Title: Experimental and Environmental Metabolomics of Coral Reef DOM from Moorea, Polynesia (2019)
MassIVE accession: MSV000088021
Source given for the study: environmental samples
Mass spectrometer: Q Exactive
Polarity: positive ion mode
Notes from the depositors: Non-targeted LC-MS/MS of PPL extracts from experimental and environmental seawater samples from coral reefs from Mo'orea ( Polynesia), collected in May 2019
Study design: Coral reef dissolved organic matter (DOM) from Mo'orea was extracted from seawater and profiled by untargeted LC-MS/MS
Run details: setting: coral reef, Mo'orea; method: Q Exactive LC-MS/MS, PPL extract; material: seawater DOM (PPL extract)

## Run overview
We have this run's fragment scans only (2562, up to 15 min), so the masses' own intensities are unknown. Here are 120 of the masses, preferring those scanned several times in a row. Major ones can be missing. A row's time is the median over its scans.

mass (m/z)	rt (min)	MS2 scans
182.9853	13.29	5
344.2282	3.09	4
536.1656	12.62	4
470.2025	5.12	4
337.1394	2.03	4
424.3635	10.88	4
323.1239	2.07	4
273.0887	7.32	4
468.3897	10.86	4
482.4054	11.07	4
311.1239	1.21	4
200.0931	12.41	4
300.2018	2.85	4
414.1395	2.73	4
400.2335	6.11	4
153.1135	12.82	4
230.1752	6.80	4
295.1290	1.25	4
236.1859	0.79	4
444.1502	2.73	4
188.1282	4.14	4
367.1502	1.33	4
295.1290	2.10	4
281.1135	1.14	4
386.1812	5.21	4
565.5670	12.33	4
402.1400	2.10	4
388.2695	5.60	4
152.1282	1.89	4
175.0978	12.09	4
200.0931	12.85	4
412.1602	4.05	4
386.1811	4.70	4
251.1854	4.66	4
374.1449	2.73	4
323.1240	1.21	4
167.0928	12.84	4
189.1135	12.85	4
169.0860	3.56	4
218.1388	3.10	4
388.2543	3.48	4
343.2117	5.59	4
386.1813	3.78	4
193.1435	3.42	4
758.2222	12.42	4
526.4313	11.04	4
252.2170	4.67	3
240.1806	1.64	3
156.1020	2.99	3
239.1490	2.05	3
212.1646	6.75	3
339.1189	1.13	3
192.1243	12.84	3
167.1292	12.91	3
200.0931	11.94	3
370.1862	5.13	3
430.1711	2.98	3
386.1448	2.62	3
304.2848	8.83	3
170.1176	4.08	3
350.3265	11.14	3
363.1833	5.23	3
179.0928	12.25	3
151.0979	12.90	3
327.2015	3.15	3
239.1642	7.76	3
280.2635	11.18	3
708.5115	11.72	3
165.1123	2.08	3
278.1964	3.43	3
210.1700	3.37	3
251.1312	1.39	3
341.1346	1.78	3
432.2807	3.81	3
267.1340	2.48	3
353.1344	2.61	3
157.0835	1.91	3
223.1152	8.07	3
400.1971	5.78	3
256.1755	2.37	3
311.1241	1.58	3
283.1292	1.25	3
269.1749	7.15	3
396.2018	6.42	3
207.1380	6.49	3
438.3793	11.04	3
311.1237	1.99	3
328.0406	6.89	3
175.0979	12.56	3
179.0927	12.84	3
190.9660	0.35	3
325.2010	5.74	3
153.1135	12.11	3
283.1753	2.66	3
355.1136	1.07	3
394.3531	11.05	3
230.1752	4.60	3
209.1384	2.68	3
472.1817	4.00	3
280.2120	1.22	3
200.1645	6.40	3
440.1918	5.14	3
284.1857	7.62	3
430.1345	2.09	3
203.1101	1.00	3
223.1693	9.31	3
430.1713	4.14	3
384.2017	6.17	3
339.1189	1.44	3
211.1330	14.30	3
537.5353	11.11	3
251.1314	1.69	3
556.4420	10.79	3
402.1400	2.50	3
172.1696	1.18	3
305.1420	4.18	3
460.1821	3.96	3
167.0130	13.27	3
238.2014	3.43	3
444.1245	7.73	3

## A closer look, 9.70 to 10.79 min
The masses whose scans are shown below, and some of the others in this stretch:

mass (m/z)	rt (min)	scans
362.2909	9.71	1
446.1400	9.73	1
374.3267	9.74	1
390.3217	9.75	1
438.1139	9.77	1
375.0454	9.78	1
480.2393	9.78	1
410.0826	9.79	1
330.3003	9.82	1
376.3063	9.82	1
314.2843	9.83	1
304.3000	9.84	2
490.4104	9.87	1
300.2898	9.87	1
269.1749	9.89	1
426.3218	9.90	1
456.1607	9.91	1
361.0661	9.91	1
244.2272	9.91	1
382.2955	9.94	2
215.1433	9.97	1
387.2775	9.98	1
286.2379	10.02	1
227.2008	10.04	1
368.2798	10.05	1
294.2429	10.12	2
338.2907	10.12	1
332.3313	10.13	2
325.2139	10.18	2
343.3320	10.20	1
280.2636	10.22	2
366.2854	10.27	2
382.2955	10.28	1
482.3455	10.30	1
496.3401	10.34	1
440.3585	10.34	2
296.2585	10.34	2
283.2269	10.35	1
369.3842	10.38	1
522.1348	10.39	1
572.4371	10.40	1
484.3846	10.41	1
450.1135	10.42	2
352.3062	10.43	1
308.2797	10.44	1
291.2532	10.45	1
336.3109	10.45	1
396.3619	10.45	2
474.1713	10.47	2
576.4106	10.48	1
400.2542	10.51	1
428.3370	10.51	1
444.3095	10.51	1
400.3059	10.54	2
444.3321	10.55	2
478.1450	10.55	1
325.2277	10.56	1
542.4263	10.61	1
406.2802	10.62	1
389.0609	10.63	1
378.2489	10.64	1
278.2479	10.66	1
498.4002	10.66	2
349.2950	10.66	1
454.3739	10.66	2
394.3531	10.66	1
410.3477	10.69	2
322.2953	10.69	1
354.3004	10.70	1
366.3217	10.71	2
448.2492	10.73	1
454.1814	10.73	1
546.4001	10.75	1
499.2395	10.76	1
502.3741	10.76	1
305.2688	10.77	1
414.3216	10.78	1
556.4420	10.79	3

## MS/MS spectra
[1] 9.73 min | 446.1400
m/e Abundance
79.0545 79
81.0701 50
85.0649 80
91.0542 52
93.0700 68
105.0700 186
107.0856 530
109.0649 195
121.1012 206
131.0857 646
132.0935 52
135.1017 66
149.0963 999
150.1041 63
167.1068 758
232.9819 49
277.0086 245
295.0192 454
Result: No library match. No formula scored well. Low-mass fragments fit 167.1068 C10H15O2+, 149.0963 C10H13O+, 135.1017 C6H15O3+, 131.0857 C10H11+, 121.1012 C9H13+, 109.0649 C7H9O+, 107.0856 C8H11+, 105.0700 C8H9+, 93.0700 C7H9+, 91.0542 C7H7+, 85.0649 C5H9O+, 81.0701 C6H9+, 79.0545 C6H7+.

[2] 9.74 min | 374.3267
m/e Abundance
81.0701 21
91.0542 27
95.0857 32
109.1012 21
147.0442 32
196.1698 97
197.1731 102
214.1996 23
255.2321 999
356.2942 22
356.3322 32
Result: Best ion formula, uncertain: C21H44NO4+. Confidence 0.59.
Peak assignments:
- 196.1698: C12H22NO+
- 255.2321: C16H31O2+ (C5H13NO2 lost)

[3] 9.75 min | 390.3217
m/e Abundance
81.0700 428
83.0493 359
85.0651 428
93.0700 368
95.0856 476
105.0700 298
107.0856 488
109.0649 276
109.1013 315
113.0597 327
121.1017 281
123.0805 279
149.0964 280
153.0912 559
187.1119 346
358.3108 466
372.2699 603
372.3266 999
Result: Ion C21H44NO5+, likely [M+NH4]+ of C21H40O5; structure open. A better scan would help confirm this. Confidence 0.70.
Peak assignments:
- 81.0700: C6H9+
- 83.0493: C5H7O+
- 85.0651: C5H9O+
- 93.0700: C7H9+
- 95.0856: C7H11+
- 105.0700: C8H9+
- 107.0856: C8H11+
- 109.0649: C7H9O+
- 109.1013: C8H13+
- 113.0597: C6H9O2+
- 121.1017: C9H13+
- 123.0805: C8H11O+
- 149.0964: C10H13O+
- 153.0912: C9H13O2+
- 187.1119: C13H15O+

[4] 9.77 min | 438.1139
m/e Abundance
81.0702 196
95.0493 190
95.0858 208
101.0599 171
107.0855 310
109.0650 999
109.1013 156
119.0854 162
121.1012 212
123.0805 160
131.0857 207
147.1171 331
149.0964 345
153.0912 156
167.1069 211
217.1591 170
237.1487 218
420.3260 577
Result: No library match. No formula scored well. Low-mass fragments fit 167.1069 C10H15O2+, 153.0912 C9H13O2+, 149.0964 C10H13O+, 147.1171 C11H15+, 131.0857 C10H11+, 123.0805 C8H11O+, 121.1012 C9H13+, 119.0854 C9H11+, 109.1013 C8H13+, 109.0650 C7H9O+, 107.0855 C8H11+, 101.0599 C5H9O2+, 95.0858 C7H11+, 95.0493 C6H7O+, 81.0702 C6H9+.

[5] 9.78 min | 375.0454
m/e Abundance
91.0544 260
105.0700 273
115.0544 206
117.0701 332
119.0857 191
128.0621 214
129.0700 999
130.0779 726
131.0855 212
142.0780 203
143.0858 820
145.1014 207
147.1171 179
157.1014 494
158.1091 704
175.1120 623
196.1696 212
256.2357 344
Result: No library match. Tentative formulas, best first: C18H16O5PS+ 0.18; C12H17NaO10P+ 0.16. Low-mass fragments fit 157.1014 C12H13+, 147.1171 C11H15+, 145.1014 C11H13+, 143.0858 C11H11+, 131.0855 C10H11+, 129.0700 C10H9+, 119.0857 C9H11+, 117.0701 C9H9+, 115.0544 C9H7+, 105.0700 C8H9+, 91.0544 C7H7+.

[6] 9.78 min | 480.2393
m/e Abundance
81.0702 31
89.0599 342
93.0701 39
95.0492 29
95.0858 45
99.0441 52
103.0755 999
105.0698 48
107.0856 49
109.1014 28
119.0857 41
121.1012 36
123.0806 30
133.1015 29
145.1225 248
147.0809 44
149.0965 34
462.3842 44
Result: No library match. Tentative formulas, best first: C28H34NO6+ 0.19. Low-mass fragments fit 145.1225 C8H17O2+, 103.0755 C5H11O2+, 99.0441 C5H7O2+, 89.0599 C4H9O2+.

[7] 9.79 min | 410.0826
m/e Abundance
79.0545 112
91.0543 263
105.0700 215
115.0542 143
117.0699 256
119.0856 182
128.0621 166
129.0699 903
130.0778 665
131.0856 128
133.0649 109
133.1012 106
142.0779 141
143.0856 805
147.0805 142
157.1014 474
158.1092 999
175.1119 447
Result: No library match. Tentative formulas, best first: C22H18Cl2N3O+ 0.19; C19H21ClNO5S+ 0.13; C12H22NNaO11P+ 0.11. Low-mass fragments fit 157.1014 C12H13+, 143.0856 C11H11+, 133.1012 C10H13+, 131.0856 C10H11+, 129.0699 C10H9+, 119.0856 C9H11+, 117.0699 C9H9+, 115.0542 C9H7+, 105.0700 C8H9+, 91.0543 C7H7+, 79.0545 C6H7+.

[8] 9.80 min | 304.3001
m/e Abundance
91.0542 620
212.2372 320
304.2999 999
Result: [M]+ of C21H38N: Benzododecinium, CCCCCCCCCCCC[N+](C)(C)Cc1ccccc1, or an isomer much like it. Confidence 0.97. Likely class: Benzene and substituted derivatives.
Peak assignments:
- 91.0542: C7H7+
- 212.2372: C14H30N+ (C7H8 lost)
- 304.2999: precursor

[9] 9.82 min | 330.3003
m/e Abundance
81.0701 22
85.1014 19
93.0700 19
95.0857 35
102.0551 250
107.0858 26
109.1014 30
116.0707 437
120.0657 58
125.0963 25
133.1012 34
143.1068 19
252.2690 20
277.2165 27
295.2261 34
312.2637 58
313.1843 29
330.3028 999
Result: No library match. Tentative formulas, best first: C19H40NO3+ 0.71. If C19H40NO3+: fragment formulas: 252.2690 C17H34N+, 143.1068 C8H15O2+, 133.1012 C10H13+, 125.0963 C8H13O+, 120.0657 C4H10NO3+, 116.0707 C5H10NO2+, 109.1014 C8H13+, 107.0858 C8H11+, 102.0551 C4H8NO2+, 95.0857 C7H11+, 93.0700 C7H9+, 85.1014 C6H13+, 81.0701 C6H9+.

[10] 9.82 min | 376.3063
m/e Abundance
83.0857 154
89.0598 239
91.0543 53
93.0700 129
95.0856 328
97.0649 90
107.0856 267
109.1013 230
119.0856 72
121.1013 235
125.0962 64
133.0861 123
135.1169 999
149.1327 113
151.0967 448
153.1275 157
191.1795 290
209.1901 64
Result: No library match. Tentative formulas, best first: C20H42NO5+ 0.77. If C20H42NO5+: assigned product ions: 191.1795 C14H23+, 153.1275 C10H17O+, 151.0967 C6H15O4+, 149.1327 C11H17+, 135.1169 C10H15+, 125.0962 C8H13O+, 121.1013 C9H13+, 119.0856 C9H11+, 109.1013 C8H13+, 107.0856 C8H11+, 97.0649 C6H9O+, 95.0856 C7H11+, 93.0700 C7H9+, 91.0543 C7H7+, 83.0857 C6H11+.

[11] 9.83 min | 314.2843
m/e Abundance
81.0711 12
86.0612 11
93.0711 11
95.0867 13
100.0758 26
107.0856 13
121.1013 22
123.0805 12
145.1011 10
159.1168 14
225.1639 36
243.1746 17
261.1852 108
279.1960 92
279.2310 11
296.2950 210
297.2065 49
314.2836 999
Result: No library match. No formula scored well. Low-mass fragments fit 159.1168 C12H15+, 121.1013 C9H13+, 107.0856 C8H11+, 100.0758 C5H10NO+.

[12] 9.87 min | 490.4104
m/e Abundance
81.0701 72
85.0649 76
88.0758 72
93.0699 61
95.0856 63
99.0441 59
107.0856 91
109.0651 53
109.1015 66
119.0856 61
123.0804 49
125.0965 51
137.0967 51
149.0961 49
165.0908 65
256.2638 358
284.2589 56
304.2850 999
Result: Best ion formula, uncertain: C27H56NO6+. Confidence 0.57.
Peak assignments:
- 81.0701: C6H9+
- 85.0649: C5H9O+
- 88.0758: C4H10NO+
- 93.0699: C7H9+
- 95.0856: C7H11+
- 99.0441: C5H7O2+
- 107.0856: C8H11+
- 109.0651: C7H9O+
- 109.1015: C8H13+
- 119.0856: C9H11+
- 123.0804: C8H11O+
- 125.0965: C8H13O+
- 137.0967: C9H13O+
- 149.0961: C10H13O+
- 165.0908: C10H13O2+
- 256.2638: C16H34NO+
- 284.2589: C17H34NO2+
- 304.2850: C17H38NO3+ (C10H18O3 lost)

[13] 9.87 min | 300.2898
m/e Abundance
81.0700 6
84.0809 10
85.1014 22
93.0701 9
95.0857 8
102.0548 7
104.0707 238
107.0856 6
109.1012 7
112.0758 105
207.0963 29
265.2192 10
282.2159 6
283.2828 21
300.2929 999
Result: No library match. Tentative formulas, best first: C18H38NO2+ 0.75. Top candidate: [M+H]+ of C18H37NO2. If C18H38NO2+: peaks explained: 112.0758 C6H10NO+, 104.0707 C4H10NO2+, 85.1014 C6H13+, 84.0809 C5H10N+.

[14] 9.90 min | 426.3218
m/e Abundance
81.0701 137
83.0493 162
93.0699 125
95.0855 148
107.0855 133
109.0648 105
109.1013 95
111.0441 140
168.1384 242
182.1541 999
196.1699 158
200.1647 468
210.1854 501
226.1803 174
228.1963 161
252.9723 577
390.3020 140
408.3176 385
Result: Ion C24H44NO5+, likely [M+H]+ of C24H43NO5; structure open. Confidence 0.81.
Peak assignments:
- 81.0701: C6H9+
- 83.0493: C5H7O+
- 93.0699: C7H9+
- 95.0855: C7H11+
- 107.0855: C8H11+
- 109.0648: C7H9O+
- 109.1013: C8H13+
- 111.0441: C6H7O2+
- 168.1384: C10H18NO+
- 182.1541: C11H20NO+
- 196.1699: C12H22NO+
- 200.1647: C11H22NO2+
- 210.1854: C13H24NO+
- 226.1803: C13H24NO2+
- 228.1963: C13H26NO2+ (C11H18O3 lost)

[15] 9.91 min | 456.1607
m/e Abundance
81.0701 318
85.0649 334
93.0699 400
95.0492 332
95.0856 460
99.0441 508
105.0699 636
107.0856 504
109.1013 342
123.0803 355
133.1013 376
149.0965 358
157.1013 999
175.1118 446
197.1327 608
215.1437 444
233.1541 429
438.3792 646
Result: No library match. No formula scored well. Low-mass fragments fit 157.1013 C12H13+, 149.0965 C10H13O+, 133.1013 C10H13+, 123.0803 C8H11O+, 109.1013 C8H13+, 107.0856 C8H11+, 105.0699 C8H9+, 99.0441 C5H7O2+, 95.0856 C7H11+, 95.0492 C6H7O+, 93.0699 C7H9+, 85.0649 C5H9O+, 81.0701 C6H9+.

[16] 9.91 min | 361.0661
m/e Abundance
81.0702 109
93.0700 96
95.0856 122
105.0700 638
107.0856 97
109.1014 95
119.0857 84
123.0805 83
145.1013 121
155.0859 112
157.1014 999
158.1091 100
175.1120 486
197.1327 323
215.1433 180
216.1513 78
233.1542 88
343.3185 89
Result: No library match. Tentative formulas, best first: C16H18BrN4O+ 0.35; C19H18ClO3S+ 0.08. Low-mass fragments fit 157.1014 C12H13+, 155.0859 C12H11+, 145.1013 C11H13+, 123.0805 C8H11O+, 119.0857 C9H11+, 109.1014 C8H13+, 107.0856 C8H11+, 105.0700 C8H9+, 95.0856 C7H11+, 93.0700 C7H9+, 81.0702 C6H9+.

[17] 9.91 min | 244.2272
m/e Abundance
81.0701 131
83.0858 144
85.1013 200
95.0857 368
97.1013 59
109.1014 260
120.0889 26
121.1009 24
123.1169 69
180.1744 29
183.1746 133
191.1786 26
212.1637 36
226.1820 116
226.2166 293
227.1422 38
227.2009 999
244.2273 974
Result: [M+H]+ of C14H29NO2; probably N-lauroylethanolamine, CCCCCCCCCCCC(=O)NCCO or a near isomer. Confidence 0.71.
Peak assignments:
- 81.0701: C6H9+
- 83.0858: C6H11+ (C8H19NO2 lost)
- 85.1013: C6H13+ (C8H17NO2 lost)
- 95.0857: C7H11+
- 97.1013: C7H13+ (C7H17NO2 lost)
- 109.1014: C8H13+
- 123.1169: C9H15+
- 183.1746: C12H23O+ (C2H7NO lost)
- 226.2166: C14H28NO+ (H2O lost)
- 227.2009: C14H27O2+ (NH3 lost)
- 244.2273: precursor

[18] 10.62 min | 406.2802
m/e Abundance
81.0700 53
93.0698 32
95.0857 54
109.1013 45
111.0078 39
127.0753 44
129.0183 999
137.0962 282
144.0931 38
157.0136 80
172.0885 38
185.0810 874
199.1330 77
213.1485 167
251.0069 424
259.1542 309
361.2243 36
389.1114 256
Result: [M+NH4]+ of C20H36O7; a weak lead is CCCCCCOC(=O)C(O)(CC(=O)OCCCC)CC(=O)OCCCC or something close to it. Confidence 0.53.
Candidates for C20H36O7 [M+NH4]+, with the chance of each:
- CCCCCCOC(=O)C(O)(CC(=O)OCCCC)CC(=O)OCCCC (25%)
- CCCCCCOC(=O)CC(O)(CC(=O)OCCCC)C(=O)OCCCC (in silico) (10%)
- not listed (65%)
Peak assignments:
- 81.0700: C6H9+
- 95.0857: C7H11+
- 109.1013: C8H13+
- 127.0753: C7H11O2+
- 129.0183: C5H5O4+
- 137.0962: C9H13O+
- 157.0136: C6H5O5+
- 185.0810: C9H13O4+
- 199.1330: C11H19O3+
- 213.1485: C12H21O3+ (C8H19NO4 lost)
- 259.1542: C13H23O5+ (C7H17NO2 lost)

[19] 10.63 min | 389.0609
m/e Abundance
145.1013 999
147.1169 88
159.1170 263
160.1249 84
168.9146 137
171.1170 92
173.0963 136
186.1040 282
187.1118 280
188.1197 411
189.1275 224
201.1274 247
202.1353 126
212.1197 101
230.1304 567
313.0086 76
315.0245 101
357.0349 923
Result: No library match. Tentative formulas, best first: C17H18BrN4O2+ 0.59. Top candidate: [M+H]+ of C17H17BrN4O2. If C17H18BrN4O2+: assigned product ions: 357.0349 C16H14BrN4O+, 315.0245 C14H12BrN4+, 313.0086 C14H10BrN4+, 201.1274 C14H17O+, 189.1275 C13H17O+, 187.1118 C13H15O+, 173.0963 C12H13O+, 171.1170 C13H15+, 159.1170 C12H15+, 147.1169 C11H15+, 145.1013 C11H13+. Precursor loses CH4O to 357.0349.

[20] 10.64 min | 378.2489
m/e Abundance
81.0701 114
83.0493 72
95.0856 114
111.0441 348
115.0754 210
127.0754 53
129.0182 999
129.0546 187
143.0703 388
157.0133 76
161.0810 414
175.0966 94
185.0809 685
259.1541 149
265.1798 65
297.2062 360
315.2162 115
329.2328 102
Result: Tentatively Tributyl citrate, CCCCOC(=O)CC(O)(CC(=O)OCCCC)C(=O)OCCCC (C18H32O7, [M+NH4]+). Confidence 0.59.
Candidates for C18H32O7 [M+NH4]+, with the chance of each:
- Tributyl citrate, CCCCOC(=O)CC(O)(CC(=O)OCCCC)C(=O)OCCCC (59%)
- tris(2-methylpropyl) 2-hydroxypropane-1,2,3-tricarboxylate, CC(C)COC(=O)CC(O)(CC(=O)OCC(C)C)C(=O)OCC(C)C (10%)
- CCCCOC(=O)CC(O)(CC(=O)OCC(C)C)C(=O)OCC(C)C (4%)
- not listed (27%)
Peak assignments:
- 81.0701: C6H9+
- 83.0493: C5H7O+
- 95.0856: C7H11+
- 111.0441: C6H7O2+
- 115.0754: C6H11O2+
- 127.0754: C7H11O2+
- 129.0182: C5H5O4+
- 129.0546: C6H9O3+
- 143.0703: C7H11O3+
- 157.0133: C6H5O5+
- 161.0810: C7H13O4+
- 175.0966: C8H15O4+
- 185.0809: C9H13O4+
- 259.1541: C13H23O5+ (C5H13NO2 lost)
- 265.1798: C16H25O3+
- 297.2062: C17H29O4+
- 315.2162: C17H31O5+ (CH5NO2 lost)

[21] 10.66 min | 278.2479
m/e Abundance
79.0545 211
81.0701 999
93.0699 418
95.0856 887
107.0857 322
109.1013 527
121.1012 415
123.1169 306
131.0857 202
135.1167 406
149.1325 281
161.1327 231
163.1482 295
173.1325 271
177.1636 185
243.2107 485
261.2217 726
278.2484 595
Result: Likely the lipid FA 18:3 amide (C18H31NO, [M+H]+). Confidence 0.76.
Peak assignments:
- 79.0545: C6H7+ (C12H25NO lost)
- 81.0701: C6H9+ (C12H23NO lost)
- 93.0699: C7H9+ (C11H23NO lost)
- 95.0856: C7H11+ (C11H21NO lost)
- 107.0857: C8H11+ (C10H21NO lost)
- 109.1013: C8H13+ (C10H19NO lost)
- 121.1012: C9H13+ (C9H19NO lost)
- 123.1169: C9H15+ (C9H17NO lost)
- 131.0857: C10H11+
- 135.1167: C10H15+ (C8H17NO lost)
- 149.1325: C11H17+ (C7H15NO lost)
- 161.1327: C12H17+ (C6H15NO lost)
- 163.1482: C12H19+ (C6H13NO lost)
- 177.1636: C13H21+ (C5H11NO lost)
- 243.2107: C18H27+ (H2O + NH3 lost)
- 261.2217: C18H29O+ (NH3 lost)
- 278.2484: precursor

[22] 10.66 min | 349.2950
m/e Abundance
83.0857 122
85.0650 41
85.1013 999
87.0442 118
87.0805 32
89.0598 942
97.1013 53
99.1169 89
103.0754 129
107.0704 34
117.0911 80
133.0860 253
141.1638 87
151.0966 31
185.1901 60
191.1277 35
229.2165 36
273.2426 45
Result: Ion C19H41O5+, likely [M+H]+ of C19H40O5; structure open. Confidence 1.00.
Candidates for C19H40O5 [M+H]+, with the chance of each:
- CCCCCCCCCCOCCOCCOCCOCC(C)O (in silico) (8%)
- CCCCCCCCCCOCC(C)OCCOCCOCCO (in silico) (3%)
- CCCCCCCCCCOCCOCCOCCOCCCO (in silico) (3%)
- not listed (86%)
Peak assignments:
- 83.0857: C6H11+
- 85.0650: C5H9O+
- 85.1013: C6H13+
- 87.0442: C4H7O2+
- 97.1013: C7H13+
- 99.1169: C7H15+
- 103.0754: C5H11O2+
- 117.0911: C6H13O2+
- 141.1638: C10H21+
- 185.1901: C12H25O+ (C7H16O4 lost)
- 273.2426: C16H33O3+ (C3H8O2 lost)

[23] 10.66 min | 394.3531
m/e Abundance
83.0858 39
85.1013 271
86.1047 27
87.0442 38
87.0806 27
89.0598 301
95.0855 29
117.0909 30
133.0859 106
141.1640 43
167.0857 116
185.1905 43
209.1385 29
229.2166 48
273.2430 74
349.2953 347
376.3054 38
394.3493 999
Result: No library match. No formula scored well. Precursor loses C2H7N to 349.2953. Low-mass fragments fit 141.1640 C10H21+, 133.0859 C6H13O3+, 117.0909 C6H13O2+, 95.0855 C7H11+, 89.0598 C4H9O2+, 87.0806 C5H11O+, 87.0442 C4H7O2+, 85.1013 C6H13+, 83.0858 C6H11+.

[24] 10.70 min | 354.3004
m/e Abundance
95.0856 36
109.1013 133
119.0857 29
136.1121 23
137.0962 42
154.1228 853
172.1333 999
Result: [M+H]+ of C21H39NO3; a weak lead is 2-[1-[(dodecanoylamino)methyl]cyclohexyl]acetic acid, CCCCCCCCCCCC(=O)NCC1(CC(=O)O)CCCCC1 or something close to it. Confidence 0.50.
Peak assignments:
- 109.1013: C8H13+
- 137.0962: C9H13O+
- 154.1228: C9H16NO+
- 172.1333: C9H18NO2+ (C12H22O lost)

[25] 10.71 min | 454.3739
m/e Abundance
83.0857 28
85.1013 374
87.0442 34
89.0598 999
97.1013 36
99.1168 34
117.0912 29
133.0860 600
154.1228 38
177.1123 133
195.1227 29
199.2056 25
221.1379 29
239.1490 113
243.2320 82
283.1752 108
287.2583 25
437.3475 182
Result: [M+NH4]+ of C23H48O7; a weak lead is CCCCCCCCCCCOCCOCCOCCOCCOCCOCCO or something close to it. Confidence 0.66.
Peak assignments:
- 85.1013: C6H13+
- 89.0598: C4H9O2+
- 133.0860: C6H13O3+
- 177.1123: C8H17O4+
- 239.1490: C10H23O6+
- 243.2320: C15H31O2+
- 283.1752: C12H27O7+ (C11H25N lost)
- 437.3475: C23H49O7+ (NH3 lost)

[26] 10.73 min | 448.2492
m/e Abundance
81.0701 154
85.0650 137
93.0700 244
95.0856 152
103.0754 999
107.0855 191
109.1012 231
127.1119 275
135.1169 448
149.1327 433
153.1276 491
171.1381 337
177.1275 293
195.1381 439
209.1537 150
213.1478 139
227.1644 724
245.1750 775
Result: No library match. Tentative formulas, best first: C28H34NO4+ 0.44. Low-mass fragments fit 171.1381 C10H19O2+, 153.1276 C10H17O+, 149.1327 C11H17+, 135.1169 C10H15+, 127.1119 C8H15O+, 109.1012 C8H13+, 107.0855 C8H11+, 103.0754 C5H11O2+, 95.0856 C7H11+, 93.0700 C7H9+, 85.0650 C5H9O+, 81.0701 C6H9+.

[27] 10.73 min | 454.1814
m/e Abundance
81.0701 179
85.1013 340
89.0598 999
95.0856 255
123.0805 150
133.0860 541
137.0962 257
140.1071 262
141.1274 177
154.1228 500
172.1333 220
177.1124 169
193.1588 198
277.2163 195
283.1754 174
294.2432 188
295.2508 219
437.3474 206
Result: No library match. Tentative formulas, best first: C16H34NNaO10P+ 0.11. Low-mass fragments fit 172.1333 C9H18NO2+, 154.1228 C9H16NO+, 141.1274 C9H17O+, 140.1071 C8H14NO+, 137.0962 C9H13O+, 133.0860 C6H13O3+, 123.0805 C8H11O+, 95.0856 C7H11+, 89.0598 C4H9O2+, 85.1013 C6H13+, 81.0701 C6H9+.

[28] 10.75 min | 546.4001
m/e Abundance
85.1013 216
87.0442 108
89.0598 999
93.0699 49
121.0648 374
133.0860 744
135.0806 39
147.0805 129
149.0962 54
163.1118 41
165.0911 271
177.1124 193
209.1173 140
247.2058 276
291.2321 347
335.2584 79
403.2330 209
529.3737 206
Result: [M+NH4]+ of C29H52O8; a weak lead is CCCCCCCCCc1ccc(OCCOCCOCCOCCOCCOCCOCCO)cc1 or something close to it. Confidence 0.52.
Candidates for C29H52O8 [M+NH4]+, with the chance of each:
- CCCCCCCCCc1ccc(OCCOCCOCCOCCOCCOCCOCCO)cc1 (22%)
- CCCCCCC(C)(C)c1ccc(OCCOCCOCCOCCOCCOCCOCCO)cc1 (18%)
- not listed (60%)
Peak assignments:
- 85.1013: C6H13+
- 87.0442: C4H7O2+
- 93.0699: C7H9+
- 121.0648: C8H9O+
- 147.0805: C10H11O+
- 149.0962: C10H13O+
- 163.1118: C11H15O+
- 165.0911: C10H13O2+
- 209.1173: C12H17O3+
- 247.2058: C17H27O+
- 291.2321: C19H31O2+
- 403.2330: C20H35O8+ (C9H21N lost)
- 529.3737: C29H53O8+ (NH3 lost)

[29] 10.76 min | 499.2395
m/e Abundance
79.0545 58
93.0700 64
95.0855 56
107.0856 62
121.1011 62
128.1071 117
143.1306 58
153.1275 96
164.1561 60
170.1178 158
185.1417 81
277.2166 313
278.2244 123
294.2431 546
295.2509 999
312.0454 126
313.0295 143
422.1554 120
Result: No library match. No formula scored well. Low-mass fragments fit 170.1178 C9H16NO2+, 153.1275 C10H17O+, 128.1071 C7H14NO+, 121.1011 C9H13+, 107.0856 C8H11+, 95.0855 C7H11+, 93.0700 C7H9+, 79.0545 C6H7+.

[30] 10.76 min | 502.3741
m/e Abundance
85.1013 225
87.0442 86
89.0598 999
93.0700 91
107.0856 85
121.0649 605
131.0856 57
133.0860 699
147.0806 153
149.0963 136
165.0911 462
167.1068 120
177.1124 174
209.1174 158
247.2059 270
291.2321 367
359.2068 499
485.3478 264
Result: Ion C27H52NO7+, likely [M+NH4]+ of C27H48O7; structure open. Confidence 1.00.
Candidates for C27H48O7 [M+NH4]+, with the chance of each:
- CCCCCCC(C)(C)c1ccc(OCCOCCOCCOCCOCCOCCO)cc1 (21%)
- CCCCCCCCCc1ccc(OCCOCCOCCOCCOCCOCCO)cc1 (14%)
- not listed (65%)
Peak assignments:
- 85.1013: C6H13+
- 87.0442: C4H7O2+
- 93.0700: C7H9+
- 107.0856: C8H11+
- 121.0649: C8H9O+
- 131.0856: C10H11+
- 147.0806: C10H11O+
- 149.0963: C10H13O+
- 165.0911: C10H13O2+
- 167.1068: C10H15O2+
- 209.1174: C12H17O3+
- 247.2059: C17H27O+
- 359.2068: C18H31O7+ (C9H21N lost)
- 485.3478: C27H49O7+ (NH3 lost)

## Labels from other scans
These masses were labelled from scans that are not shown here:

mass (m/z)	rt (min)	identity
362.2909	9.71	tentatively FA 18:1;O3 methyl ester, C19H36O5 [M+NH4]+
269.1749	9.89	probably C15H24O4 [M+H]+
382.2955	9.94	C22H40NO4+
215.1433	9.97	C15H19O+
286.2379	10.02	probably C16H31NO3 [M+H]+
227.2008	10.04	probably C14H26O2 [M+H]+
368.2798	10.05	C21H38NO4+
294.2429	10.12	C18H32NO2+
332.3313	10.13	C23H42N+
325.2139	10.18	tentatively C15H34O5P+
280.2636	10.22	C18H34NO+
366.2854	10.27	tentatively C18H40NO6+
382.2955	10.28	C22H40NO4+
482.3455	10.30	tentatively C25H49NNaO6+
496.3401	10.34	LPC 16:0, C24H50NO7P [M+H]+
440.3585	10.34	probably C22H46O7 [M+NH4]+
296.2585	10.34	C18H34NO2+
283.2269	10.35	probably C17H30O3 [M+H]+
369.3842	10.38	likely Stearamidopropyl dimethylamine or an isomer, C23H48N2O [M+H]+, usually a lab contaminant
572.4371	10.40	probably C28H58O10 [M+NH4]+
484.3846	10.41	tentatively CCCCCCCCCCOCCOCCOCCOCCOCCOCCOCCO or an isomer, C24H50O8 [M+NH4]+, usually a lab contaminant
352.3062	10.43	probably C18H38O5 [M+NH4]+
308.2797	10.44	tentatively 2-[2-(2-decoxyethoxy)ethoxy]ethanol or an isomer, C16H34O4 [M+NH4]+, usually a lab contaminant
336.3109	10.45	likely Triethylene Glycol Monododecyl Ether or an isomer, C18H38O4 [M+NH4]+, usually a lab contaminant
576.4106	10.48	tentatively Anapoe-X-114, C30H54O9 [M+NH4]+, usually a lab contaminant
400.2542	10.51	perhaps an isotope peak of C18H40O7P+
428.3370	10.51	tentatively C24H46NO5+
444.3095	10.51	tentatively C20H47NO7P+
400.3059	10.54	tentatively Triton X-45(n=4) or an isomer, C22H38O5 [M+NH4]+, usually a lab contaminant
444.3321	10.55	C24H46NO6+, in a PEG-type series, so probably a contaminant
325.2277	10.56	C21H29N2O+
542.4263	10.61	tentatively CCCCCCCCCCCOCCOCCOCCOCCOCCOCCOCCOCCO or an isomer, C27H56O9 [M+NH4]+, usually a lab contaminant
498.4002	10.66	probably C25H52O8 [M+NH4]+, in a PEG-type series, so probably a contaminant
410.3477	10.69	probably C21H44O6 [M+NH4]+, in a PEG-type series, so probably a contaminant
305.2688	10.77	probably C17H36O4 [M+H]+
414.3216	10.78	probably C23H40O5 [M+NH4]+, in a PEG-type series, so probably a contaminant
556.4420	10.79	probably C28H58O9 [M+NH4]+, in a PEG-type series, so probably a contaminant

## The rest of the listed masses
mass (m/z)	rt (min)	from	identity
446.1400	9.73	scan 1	unknown
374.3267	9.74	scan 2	tentatively C21H44NO4+
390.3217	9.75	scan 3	probably C21H40O5 [M+NH4]+
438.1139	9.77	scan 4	unknown
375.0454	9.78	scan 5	unknown
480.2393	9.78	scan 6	unknown
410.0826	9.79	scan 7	unknown
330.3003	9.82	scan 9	unknown
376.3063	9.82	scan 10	unknown
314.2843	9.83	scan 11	unknown
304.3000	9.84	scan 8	Benzododecinium or an isomer, C21H38N [M]+, usually a lab contaminant
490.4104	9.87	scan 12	tentatively C27H56NO6+
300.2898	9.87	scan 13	unknown
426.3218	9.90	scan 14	probably C24H43NO5 [M+H]+
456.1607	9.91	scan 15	unknown
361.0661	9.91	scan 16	unknown
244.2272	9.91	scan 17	likely N-lauroylethanolamine or an isomer, C14H29NO2 [M+H]+
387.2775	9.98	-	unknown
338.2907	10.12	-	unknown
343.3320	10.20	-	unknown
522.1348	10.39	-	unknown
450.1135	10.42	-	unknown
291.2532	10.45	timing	probably [M+H]+ of the molecule that gives 308.2797 (tentatively 2-[2-(2-decoxyethoxy)ethoxy]ethanol or an isomer), usually a lab contaminant
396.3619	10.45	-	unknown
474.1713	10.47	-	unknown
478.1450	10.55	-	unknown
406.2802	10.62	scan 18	tentatively CCCCCCOC(=O)C(O)(CC(=O)OCCCC)CC(=O)OCCCC or an isomer, C20H36O7 [M+NH4]+, usually a lab contaminant
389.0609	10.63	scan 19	unknown
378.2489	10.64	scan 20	tentatively Tributyl citrate, C18H32O7 [M+NH4]+, usually a lab contaminant
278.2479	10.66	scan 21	likely FA 18:3 amide, C18H31NO [M+H]+
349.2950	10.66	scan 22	probably C19H40O5 [M+H]+
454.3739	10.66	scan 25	tentatively CCCCCCCCCCCOCCOCCOCCOCCOCCOCCO or an isomer, C23H48O7 [M+NH4]+, usually a lab contaminant
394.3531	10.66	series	probably a PEG-type polymer or detergent, one of a series 44.026 Da apart in neutral mass
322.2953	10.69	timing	probably [M+NH4]+ of the molecule that gives 305.2688 (C17H36O4)
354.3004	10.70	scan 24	tentatively 2-[1-[(dodecanoylamino)methyl]cyclohexyl]acetic acid or an isomer, C21H39NO3 [M+H]+
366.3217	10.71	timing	probably [M+NH4]+ of the molecule that gives 349.2950 (C19H40O5)
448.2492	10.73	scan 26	unknown
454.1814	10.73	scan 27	unknown
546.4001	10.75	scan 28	tentatively CCCCCCCCCc1ccc(OCCOCCOCCOCCOCCOCCOCCO)cc1 or an isomer, C29H52O8 [M+NH4]+, usually a lab contaminant
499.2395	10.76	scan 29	unknown
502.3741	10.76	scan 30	probably C27H48O7 [M+NH4]+, in a PEG-type series, so probably a contaminant

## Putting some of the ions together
- At 10.44 min, 2 masses probably come from one molecule, tentatively 2-[2-(2-decoxyethoxy)ethoxy]ethanol or an isomer (C16H34O4), usually a lab contaminant: 308.2797 [M+NH4]+ and 291.2532 [M+H]+.
- At 10.66 min, 2 masses probably come from one molecule, C19H40O5: 349.2950 [M+H]+ and 366.3217 [M+NH4]+.
- At 10.77 min, 2 masses probably come from one molecule, C17H36O4: 305.2688 [M+H]+ and 322.2953 [M+NH4]+.